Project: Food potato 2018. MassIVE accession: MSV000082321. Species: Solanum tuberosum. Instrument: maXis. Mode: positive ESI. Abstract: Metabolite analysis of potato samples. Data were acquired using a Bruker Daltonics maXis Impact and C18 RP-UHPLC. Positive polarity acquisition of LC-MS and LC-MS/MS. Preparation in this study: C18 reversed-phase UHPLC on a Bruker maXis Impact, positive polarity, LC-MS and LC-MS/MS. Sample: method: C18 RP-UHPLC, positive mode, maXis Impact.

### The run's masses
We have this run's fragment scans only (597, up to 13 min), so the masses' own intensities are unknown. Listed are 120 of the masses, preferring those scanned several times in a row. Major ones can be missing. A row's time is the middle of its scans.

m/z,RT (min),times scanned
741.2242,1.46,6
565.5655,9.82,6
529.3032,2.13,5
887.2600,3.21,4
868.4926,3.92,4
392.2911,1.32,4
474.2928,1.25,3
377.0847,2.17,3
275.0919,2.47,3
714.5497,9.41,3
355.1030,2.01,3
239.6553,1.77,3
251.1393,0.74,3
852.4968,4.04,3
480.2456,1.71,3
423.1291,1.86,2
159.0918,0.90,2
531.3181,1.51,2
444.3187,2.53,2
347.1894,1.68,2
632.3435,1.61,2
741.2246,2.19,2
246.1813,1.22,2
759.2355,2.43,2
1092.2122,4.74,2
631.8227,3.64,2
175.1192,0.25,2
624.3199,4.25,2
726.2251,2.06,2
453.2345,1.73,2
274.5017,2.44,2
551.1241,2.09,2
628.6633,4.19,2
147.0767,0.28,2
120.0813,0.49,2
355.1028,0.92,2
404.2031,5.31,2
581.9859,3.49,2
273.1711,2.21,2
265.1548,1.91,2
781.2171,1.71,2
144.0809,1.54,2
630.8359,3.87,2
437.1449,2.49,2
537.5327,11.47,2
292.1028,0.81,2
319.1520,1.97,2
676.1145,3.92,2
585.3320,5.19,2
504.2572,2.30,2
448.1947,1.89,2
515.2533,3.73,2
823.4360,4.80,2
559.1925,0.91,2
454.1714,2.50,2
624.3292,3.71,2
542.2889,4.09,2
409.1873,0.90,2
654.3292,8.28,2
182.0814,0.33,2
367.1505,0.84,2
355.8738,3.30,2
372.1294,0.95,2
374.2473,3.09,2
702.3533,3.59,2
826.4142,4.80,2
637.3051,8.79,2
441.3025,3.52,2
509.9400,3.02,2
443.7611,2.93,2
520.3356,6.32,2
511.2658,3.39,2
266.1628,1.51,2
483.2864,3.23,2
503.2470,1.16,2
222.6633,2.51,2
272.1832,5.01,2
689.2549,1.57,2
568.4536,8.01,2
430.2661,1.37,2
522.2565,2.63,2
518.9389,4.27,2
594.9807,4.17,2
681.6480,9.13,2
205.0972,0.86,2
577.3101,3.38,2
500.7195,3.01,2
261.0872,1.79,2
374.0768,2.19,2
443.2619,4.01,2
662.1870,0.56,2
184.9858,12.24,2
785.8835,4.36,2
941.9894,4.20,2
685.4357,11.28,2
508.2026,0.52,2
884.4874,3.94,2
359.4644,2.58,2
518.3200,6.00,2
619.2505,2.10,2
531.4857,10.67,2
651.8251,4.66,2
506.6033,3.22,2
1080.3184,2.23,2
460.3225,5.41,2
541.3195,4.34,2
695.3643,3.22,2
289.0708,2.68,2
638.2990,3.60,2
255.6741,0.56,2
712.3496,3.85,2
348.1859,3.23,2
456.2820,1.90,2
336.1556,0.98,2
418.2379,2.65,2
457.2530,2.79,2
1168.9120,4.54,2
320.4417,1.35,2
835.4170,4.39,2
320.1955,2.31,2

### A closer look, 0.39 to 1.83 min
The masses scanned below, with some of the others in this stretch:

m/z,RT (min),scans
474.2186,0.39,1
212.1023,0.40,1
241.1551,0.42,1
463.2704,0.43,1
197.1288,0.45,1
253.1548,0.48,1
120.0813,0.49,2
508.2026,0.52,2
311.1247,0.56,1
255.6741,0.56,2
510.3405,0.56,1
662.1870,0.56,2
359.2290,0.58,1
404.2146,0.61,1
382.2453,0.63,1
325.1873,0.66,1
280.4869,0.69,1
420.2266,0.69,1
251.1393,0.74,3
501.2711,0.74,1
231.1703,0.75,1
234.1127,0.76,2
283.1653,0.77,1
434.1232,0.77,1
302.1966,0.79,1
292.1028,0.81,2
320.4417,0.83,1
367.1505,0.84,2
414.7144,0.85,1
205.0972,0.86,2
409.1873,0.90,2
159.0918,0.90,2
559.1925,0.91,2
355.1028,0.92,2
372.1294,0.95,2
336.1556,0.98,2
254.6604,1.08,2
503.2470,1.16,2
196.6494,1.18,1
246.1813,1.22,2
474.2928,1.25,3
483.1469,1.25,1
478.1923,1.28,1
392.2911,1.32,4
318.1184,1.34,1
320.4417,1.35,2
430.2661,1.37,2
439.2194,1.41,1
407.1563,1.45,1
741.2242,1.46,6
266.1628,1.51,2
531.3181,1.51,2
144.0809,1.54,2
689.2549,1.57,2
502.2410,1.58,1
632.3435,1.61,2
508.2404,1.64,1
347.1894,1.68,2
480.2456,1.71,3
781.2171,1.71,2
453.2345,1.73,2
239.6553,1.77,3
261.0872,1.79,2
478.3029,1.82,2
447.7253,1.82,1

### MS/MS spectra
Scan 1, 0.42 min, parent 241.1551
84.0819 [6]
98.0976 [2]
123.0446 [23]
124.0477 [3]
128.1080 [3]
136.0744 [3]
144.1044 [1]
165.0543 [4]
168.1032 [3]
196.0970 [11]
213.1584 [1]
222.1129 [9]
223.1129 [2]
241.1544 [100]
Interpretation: Ion formula C12H21N2O3+; adduct and structure open. A better scan would help confirm this.
Annotated peaks:
- 84.0819 C5H10N+
- 98.0976 C6H12N+
- 123.0446 C7H7O2+
- 128.1080 C7H14NO+
- 168.1032 C9H14NO2+ loss of C3H7NO
- 196.0970 C10H14NO3+ loss of C2H7N
- 241.1544 C12H21N2O3+ (precursor)

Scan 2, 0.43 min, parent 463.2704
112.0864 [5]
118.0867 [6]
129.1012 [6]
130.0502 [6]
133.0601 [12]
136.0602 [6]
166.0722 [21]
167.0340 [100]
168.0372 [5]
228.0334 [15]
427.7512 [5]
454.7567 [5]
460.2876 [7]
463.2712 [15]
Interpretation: By mass alone: 130.0502 C5H8NO3+, 118.0867 C5H12NO2+. Formula: undetermined. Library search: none.

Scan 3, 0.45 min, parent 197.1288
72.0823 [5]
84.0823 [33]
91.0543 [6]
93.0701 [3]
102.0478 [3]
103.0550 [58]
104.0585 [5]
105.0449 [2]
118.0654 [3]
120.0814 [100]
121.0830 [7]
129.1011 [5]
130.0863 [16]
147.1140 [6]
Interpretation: [M+NH4]+ of C10H13NO2; a weak lead is Methyl l-phenylalaninate, COC(=O)C(N)Cc1ccccc1 or something close to it.
Possible structures for C10H13NO2 [M+NH4]+ (probability):
- 43% Methyl l-phenylalaninate, COC(=O)C(N)Cc1ccccc1
- 4% N-(2-hydroxy-2-phenylethyl)acetamide, CC(=O)NCC(O)c1ccccc1
- 53% not listed
Annotated peaks:
- 91.0543 C7H7+
- 103.0550 C8H7+
- 130.0863 C6H12NO2+ loss of C4H5N
- 147.1140 C6H15N2O2+ loss of C4H2

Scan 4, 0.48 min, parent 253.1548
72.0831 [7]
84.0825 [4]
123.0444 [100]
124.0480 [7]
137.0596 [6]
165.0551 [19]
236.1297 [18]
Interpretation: Likely N-(4-aminobutyl)-3-(3,4-dihydroxyphenyl)propanimidic acid, NCCCCNC(=O)CCc1ccc(O)c(O)c1 (C13H20N2O3, [M+H]+). Likely class: Phenols.
Possible structures for C13H20N2O3 [M+H]+ (probability):
- 73% N-(4-aminobutyl)-3-(3,4-dihydroxyphenyl)propanimidic acid, NCCCCNC(=O)CCc1ccc(O)c(O)c1
- 27% not listed
Annotated peaks:
- 123.0444 C7H7O2+
- 137.0596 C8H9O2+
- 165.0551 C9H9O3+ loss of C4H12N2

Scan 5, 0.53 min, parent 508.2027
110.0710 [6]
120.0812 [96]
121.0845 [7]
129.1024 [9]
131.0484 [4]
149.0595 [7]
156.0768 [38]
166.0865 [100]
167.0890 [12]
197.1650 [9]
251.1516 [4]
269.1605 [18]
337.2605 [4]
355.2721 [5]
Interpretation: By mass alone: 156.0768 C6H10N3O2+, 110.0710 C5H8N3+. Formula: undetermined. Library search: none.

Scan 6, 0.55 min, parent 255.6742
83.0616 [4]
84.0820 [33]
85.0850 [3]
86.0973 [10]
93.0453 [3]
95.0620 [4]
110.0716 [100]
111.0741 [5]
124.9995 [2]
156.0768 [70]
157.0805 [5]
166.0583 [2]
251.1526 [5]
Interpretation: Formula: undetermined. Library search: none.

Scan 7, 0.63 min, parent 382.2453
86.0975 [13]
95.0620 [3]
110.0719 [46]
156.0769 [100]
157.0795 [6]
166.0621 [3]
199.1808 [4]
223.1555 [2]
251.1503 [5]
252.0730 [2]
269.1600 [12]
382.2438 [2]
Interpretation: [M+H]+ of C18H31N5O4; a weak lead is CCC(C)C(NC(=O)C(N)CC(C)C)C(=O)NC(Cc1cnc[nH]1)C(=O)O or something close to it. Likely class: Polypeptides.
Annotated peaks:
- 86.0975 C5H12N+
- 110.0719 C5H8N3+
- 156.0769 C6H10N3O2+
- 199.1808 C11H23N2O+
- 251.1503 C12H19N4O2+
- 382.2438 C18H32N5O4+ (precursor)

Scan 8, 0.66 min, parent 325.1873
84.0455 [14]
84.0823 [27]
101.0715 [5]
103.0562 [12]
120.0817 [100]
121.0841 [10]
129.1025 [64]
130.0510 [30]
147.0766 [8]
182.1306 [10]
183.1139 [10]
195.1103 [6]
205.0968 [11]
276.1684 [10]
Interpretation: By mass alone: 147.0766 C5H11N2O3+, 101.0715 C4H9N2O+. Formula: undetermined. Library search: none.

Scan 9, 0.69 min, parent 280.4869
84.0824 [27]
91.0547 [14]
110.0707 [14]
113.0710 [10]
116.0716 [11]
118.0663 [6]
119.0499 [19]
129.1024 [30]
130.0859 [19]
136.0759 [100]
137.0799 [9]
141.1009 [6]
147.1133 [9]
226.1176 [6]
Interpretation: Formula: undetermined. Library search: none.

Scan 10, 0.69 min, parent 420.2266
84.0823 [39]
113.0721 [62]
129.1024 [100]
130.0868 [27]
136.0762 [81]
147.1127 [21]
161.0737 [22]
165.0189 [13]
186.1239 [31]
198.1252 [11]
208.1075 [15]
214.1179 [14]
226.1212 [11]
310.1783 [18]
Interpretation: By mass alone: 147.1127 C6H15N2O2+, 136.0762 C8H10NO+, 130.0868 C6H12NO2+. Formula: undetermined. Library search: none.

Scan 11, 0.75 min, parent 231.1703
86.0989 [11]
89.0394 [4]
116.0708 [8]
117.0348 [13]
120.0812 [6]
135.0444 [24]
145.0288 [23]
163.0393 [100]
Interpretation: Ion formula C11H23N2O3+; adduct and structure open. A better scan would help confirm this. Much of the strong signal is not assigned to this ion.

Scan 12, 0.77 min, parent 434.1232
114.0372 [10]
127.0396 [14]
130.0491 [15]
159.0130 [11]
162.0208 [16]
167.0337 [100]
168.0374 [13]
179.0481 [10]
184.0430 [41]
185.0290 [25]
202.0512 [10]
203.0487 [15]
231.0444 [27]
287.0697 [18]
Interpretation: C16H24N3O9S+; most likely C16H23N3O9S as [M+H]+. No structure assigned. A better scan would help confirm this.
Annotated peaks:
- 114.0372 C5H8NS+
- 127.0396 C6H7O3+
- 167.0337 C8H7O4+
- 184.0430 C8H10NO2S+
- 185.0290 C4H9O8+
- 202.0512 C11H8NO3+
- 287.0697 C11H15N2O5S+

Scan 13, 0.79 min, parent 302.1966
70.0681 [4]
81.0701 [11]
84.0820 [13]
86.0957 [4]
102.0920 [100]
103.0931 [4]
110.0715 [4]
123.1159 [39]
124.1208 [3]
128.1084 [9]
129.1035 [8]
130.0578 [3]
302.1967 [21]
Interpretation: Ion formula C15H28NO5+; adduct and structure open. A better scan would help confirm this.
Possible structures for C15H27NO5 [M+H]+ (probability):
- 12% CC1(C)CC(OC(=O)CCC(=O)O)CC(C)(C)N1CCO
- 88% not listed
Annotated peaks:
- 81.0701 C6H9+
- 86.0957 C5H12N+
- 102.0920 C5H12NO+
- 302.1967 C15H28NO5+ (precursor)

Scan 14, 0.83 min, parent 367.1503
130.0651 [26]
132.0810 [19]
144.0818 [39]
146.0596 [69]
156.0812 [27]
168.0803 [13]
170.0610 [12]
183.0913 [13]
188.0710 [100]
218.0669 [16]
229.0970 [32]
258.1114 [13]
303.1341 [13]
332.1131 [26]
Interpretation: Likely 1-beta-D-Glucopyranosyl-L-tryptophan, NC(Cc1cn(C2OC(CO)C(O)C(O)C2O)c2ccccc12)C(=O)O (C17H22N2O7, [M+H]+). Likely class: Nucleoside and nucleotide analogues.
Possible structures for C17H22N2O7 [M+H]+ (probability):
- 71% 1-beta-D-Glucopyranosyl-L-tryptophan, NC(Cc1cn(C2OC(CO)C(O)C(O)C2O)c2ccccc12)C(=O)O
- 9% Tryptophan 2-C-mannoside, NC(Cc1c(C2OC(CO)C(O)C(O)C2O)[nH]c2ccccc12)C(=O)O
- 20% not listed
Annotated peaks:
- 130.0651 C9H8N+ indolylmethyl (quinolinium)
- 132.0810 C9H10N+
- 144.0818 C10H10N+
- 146.0596 C9H8NO+
- 156.0812 C11H10N+
- 168.0803 C12H10N+
- 170.0610 C11H8NO+
- 183.0913 C12H11N2+
- 188.0710 C11H10NO2+
- 218.0669 C8H12NO6+
- 229.0970 C13H13N2O2+
- 258.1114 C12H18O6+•
- 303.1341 C16H19N2O4+ loss of CH2O2 + H2O
- 332.1131 C17H18NO6+ loss of H2O + NH3

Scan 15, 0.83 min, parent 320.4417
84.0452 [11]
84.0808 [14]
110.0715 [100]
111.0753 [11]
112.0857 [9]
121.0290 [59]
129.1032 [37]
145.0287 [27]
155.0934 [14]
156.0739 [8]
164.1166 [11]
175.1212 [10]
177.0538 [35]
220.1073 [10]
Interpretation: By mass alone: 110.0715 C5H8N3+, 84.0808 C5H10N+, 84.0452 C4H6NO+. Formula: undetermined. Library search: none.

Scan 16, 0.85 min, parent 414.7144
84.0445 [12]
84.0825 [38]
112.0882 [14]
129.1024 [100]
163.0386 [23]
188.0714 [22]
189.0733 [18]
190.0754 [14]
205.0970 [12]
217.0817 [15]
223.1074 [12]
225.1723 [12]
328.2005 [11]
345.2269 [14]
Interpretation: By mass alone: 84.0445 C4H6NO+. Formula: undetermined. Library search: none.

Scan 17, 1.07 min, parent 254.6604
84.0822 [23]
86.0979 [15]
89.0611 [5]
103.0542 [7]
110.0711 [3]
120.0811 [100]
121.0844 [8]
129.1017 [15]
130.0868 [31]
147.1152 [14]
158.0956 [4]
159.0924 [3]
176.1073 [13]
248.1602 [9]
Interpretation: Formula: undetermined. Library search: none.

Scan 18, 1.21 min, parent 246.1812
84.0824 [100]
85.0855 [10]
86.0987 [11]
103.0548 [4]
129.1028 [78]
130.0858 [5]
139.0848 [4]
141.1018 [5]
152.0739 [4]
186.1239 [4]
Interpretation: Ion formula C11H24N3O3+; adduct and structure open. A better scan would help confirm this. Much of the strong signal is not assigned to this ion.

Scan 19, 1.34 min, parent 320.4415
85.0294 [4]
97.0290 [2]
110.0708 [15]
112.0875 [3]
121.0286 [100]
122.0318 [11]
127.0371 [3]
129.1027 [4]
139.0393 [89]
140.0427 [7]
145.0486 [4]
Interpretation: By mass alone: 110.0708 C5H8N3+. Formula: undetermined. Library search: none.

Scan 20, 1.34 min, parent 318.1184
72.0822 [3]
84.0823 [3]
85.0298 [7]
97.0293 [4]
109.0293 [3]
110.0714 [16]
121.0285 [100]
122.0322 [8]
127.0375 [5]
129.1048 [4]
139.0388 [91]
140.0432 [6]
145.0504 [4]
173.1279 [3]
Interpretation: [M+NH4]+ of C13H16O8; a weak lead is Benzoic acid + 1O, O-Hex, O=C(O)c1ccc(OC2OC(CO)C(O)C(O)C2O)cc1 or something close to it. Likely class: Organooxygen compounds.
Possible structures for C13H16O8 [M+NH4]+ (probability):
- 14% Benzoic acid + 1O, O-Hex, O=C(O)c1ccc(OC2OC(CO)C(O)C(O)C2O)cc1
- 4% glucosyl salicylate, O=C(OC1OC(CO)C(O)C(O)C1O)c1ccccc1O
- 4% 1-(4-Hydroxybenzoyl)glucose, O=C(OC1OC(CO)C(O)C(O)C1O)c1ccc(O)cc1
- 78% not listed
Annotated peaks:
- 121.0285 C7H5O2+
- 139.0388 C7H7O3+
- 145.0504 C6H9O4+

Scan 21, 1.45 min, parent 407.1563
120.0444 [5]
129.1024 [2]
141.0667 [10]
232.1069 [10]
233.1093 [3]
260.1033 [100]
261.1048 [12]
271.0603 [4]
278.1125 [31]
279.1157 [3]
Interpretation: Tentative composition C18H23N4O7+. Likely class: Carboxylic acids and derivatives.
Annotated peaks:
- 120.0444 C7H6NO+
- 141.0667 C6H9N2O2+
- 260.1033 C13H14N3O3+

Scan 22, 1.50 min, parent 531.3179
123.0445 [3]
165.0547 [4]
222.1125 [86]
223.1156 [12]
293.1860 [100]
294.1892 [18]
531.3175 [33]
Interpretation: Likely Kukoamine A, O=C(CCc1ccc(O)c(O)c1)NCCCNCCCCNCCCNC(=O)CCc1ccc(O)c(O)c1 (C28H42N4O6, [M+H]+). Likely class: Phenols.
Possible structures for C28H42N4O6 [M+H]+ (probability):
- 80% Kukoamine A, O=C(CCc1ccc(O)c(O)c1)NCCCNCCCCNCCCNC(=O)CCc1ccc(O)c(O)c1
- 14% Kukoamine B, NCCCN(CCCCNCCCNC(=O)CCc1ccc(O)c(O)c1)C(=O)CCc1ccc(O)c(O)c1
- 6% not listed
Annotated peaks:
- 222.1125 C12H16NO3+
- 293.1860 C16H25N2O3+
- 531.3175 C28H43N4O6+ (precursor)

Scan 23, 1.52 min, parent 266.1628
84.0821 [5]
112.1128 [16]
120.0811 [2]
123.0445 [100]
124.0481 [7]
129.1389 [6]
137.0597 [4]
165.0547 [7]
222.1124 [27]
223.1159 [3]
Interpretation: By mass alone: 129.1389 C7H17N2+, 112.1128 C7H14N+. Formula: undetermined. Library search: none.

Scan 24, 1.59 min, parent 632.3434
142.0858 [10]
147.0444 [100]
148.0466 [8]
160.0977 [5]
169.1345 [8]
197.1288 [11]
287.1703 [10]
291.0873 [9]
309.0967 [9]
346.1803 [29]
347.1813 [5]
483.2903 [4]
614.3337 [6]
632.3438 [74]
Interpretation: C27H50N7O8S+; most likely C27H49N7O8S as [M+H]+. No structure assigned. A better scan would help confirm this.
Annotated peaks:
- 142.0858 C7H12NO2+
- 160.0977 C7H14NO3+
- 169.1345 C9H17N2O+
- 197.1288 C10H17N2O2+
- 309.0967 C15H17O7+
- 614.3337 C27H48N7O7S+ loss of H2O
- 632.3438 C27H50N7O8S+ (precursor)

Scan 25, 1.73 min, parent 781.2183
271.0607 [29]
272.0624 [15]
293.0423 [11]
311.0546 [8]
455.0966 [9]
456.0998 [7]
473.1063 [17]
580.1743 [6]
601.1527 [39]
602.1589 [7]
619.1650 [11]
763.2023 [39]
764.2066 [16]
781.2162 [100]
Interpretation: C33H42NaO20+; most likely C33H42O20 as [M+Na]+. No structure assigned.
Annotated peaks:
- 271.0607 C15H11O5+
- 293.0423 C15H10NaO5+
- 311.0546 C17H11O6+
- 473.1063 C21H22NaO11+
- 601.1527 C27H30NaO14+
- 619.1650 C27H32NaO15+
- 781.2162 C33H42NaO20+ (precursor)

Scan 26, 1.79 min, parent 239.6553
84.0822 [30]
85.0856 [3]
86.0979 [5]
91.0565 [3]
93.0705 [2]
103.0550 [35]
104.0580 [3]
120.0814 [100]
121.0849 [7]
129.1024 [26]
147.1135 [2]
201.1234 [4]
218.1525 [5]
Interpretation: Formula: undetermined. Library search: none.

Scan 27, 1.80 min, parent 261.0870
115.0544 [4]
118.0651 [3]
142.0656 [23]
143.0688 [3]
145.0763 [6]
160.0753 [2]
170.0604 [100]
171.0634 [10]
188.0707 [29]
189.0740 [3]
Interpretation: [M+H]+ of C13H12N2O4; best candidate, uncertain: O=C(O)C1Cc2c([nH]c3ccccc23)C(C(=O)O)N1.
Possible structures for C13H12N2O4 [M+H]+ (probability):
- 59% O=C(O)C1Cc2c([nH]c3ccccc23)C(C(=O)O)N1
- 41% not listed
Annotated peaks:
- 115.0544 C9H7+
- 142.0656 C10H8N+
- 145.0763 C9H9N2+
- 170.0604 C11H8NO+ loss of C2H5NO3
- 188.0707 C11H10NO2+ loss of C2H3NO2

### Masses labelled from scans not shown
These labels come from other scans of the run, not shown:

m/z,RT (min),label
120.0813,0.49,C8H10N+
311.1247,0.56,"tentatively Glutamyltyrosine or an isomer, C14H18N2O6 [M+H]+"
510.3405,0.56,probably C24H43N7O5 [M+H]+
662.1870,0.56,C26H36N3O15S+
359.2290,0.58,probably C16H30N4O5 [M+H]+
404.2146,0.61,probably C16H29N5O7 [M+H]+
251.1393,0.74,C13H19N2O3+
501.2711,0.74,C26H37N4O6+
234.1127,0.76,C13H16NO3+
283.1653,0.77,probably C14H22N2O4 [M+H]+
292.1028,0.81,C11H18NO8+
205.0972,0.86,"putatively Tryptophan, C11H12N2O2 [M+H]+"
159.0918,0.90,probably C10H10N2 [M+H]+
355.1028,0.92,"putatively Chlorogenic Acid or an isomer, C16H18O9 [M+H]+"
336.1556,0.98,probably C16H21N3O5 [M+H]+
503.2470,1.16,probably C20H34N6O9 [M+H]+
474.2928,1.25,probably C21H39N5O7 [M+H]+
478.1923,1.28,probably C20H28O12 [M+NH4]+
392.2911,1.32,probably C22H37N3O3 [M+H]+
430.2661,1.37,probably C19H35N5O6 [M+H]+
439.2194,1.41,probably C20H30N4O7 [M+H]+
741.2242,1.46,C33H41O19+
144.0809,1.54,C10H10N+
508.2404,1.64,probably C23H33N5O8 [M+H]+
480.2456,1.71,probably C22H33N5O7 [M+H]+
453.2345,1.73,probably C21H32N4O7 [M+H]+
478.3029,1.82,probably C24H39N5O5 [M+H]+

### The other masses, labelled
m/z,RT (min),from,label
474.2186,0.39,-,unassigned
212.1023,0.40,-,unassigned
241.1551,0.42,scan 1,probably C12H21N2O3+
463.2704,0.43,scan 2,unassigned
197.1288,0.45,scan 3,"tentatively Methyl l-phenylalaninate or an isomer, C10H13NO2 [M+NH4]+"
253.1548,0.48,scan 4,"likely N-(4-aminobutyl)-3-(3,4-dihydroxyphenyl)propanimidic acid, C13H20N2O3 [M+H]+"
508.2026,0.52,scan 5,unassigned
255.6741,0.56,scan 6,unassigned
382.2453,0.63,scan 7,"tentatively CCC(C)C(NC(=O)C(N)CC(C)C)C(=O)NC(Cc1cnc[nH]1)C(=O)O or an isomer, C18H31N5O4 [M+H]+"
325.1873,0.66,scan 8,unassigned
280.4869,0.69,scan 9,unassigned
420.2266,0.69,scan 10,unassigned
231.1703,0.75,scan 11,probably C11H23N2O3+ (the spectrum may be mixed)
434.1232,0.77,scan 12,probably C16H23N3O9S [M+H]+
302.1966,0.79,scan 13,probably C15H28NO5+
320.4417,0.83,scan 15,unassigned
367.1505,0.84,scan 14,"likely 1-beta-D-Glucopyranosyl-L-tryptophan, C17H22N2O7 [M+H]+"
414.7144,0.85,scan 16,unassigned
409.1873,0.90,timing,probably [2M+H]+ of the molecule that gives 205.0972 (putatively Tryptophan)
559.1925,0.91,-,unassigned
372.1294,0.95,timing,probably [M+NH4]+ of the molecule that gives 355.1028 (putatively Chlorogenic Acid or an isomer)
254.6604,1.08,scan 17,unassigned
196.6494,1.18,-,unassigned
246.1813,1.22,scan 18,probably C11H24N3O3+ (the spectrum may be mixed)
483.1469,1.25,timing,probably [M+Na]+ of the molecule that gives 478.1923 (C20H28O12)
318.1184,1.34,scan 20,"tentatively Benzoic acid + 1O, O-Hex or an isomer, C13H16O8 [M+NH4]+"
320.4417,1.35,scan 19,unassigned
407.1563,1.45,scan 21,tentatively C18H23N4O7+
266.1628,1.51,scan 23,unassigned
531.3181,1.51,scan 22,"likely Kukoamine A, C28H42N4O6 [M+H]+"
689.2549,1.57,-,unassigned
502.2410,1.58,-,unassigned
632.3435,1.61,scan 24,probably C27H49N7O8S [M+H]+
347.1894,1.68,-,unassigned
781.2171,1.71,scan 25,probably C33H42O20 [M+Na]+
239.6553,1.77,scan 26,unassigned
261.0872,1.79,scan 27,"tentatively O=C(O)C1Cc2c([nH]c3ccccc23)C(C(=O)O)N1, C13H12N2O4 [M+H]+"
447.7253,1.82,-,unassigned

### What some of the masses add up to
- At 0.86 min, 2 masses probably come from one molecule, putatively Tryptophan (C11H12N2O2): 205.0972 [M+H]+ and 409.1873 [2M+H]+.
- At 0.92 min, 2 masses probably come from one molecule, putatively Chlorogenic Acid or an isomer (C16H18O9): 355.1028 [M+H]+ and 372.1294 [M+NH4]+.
- At 1.28 min, 2 masses probably come from one molecule, C20H28O12: 478.1923 [M+NH4]+ and 483.1469 [M+Na]+.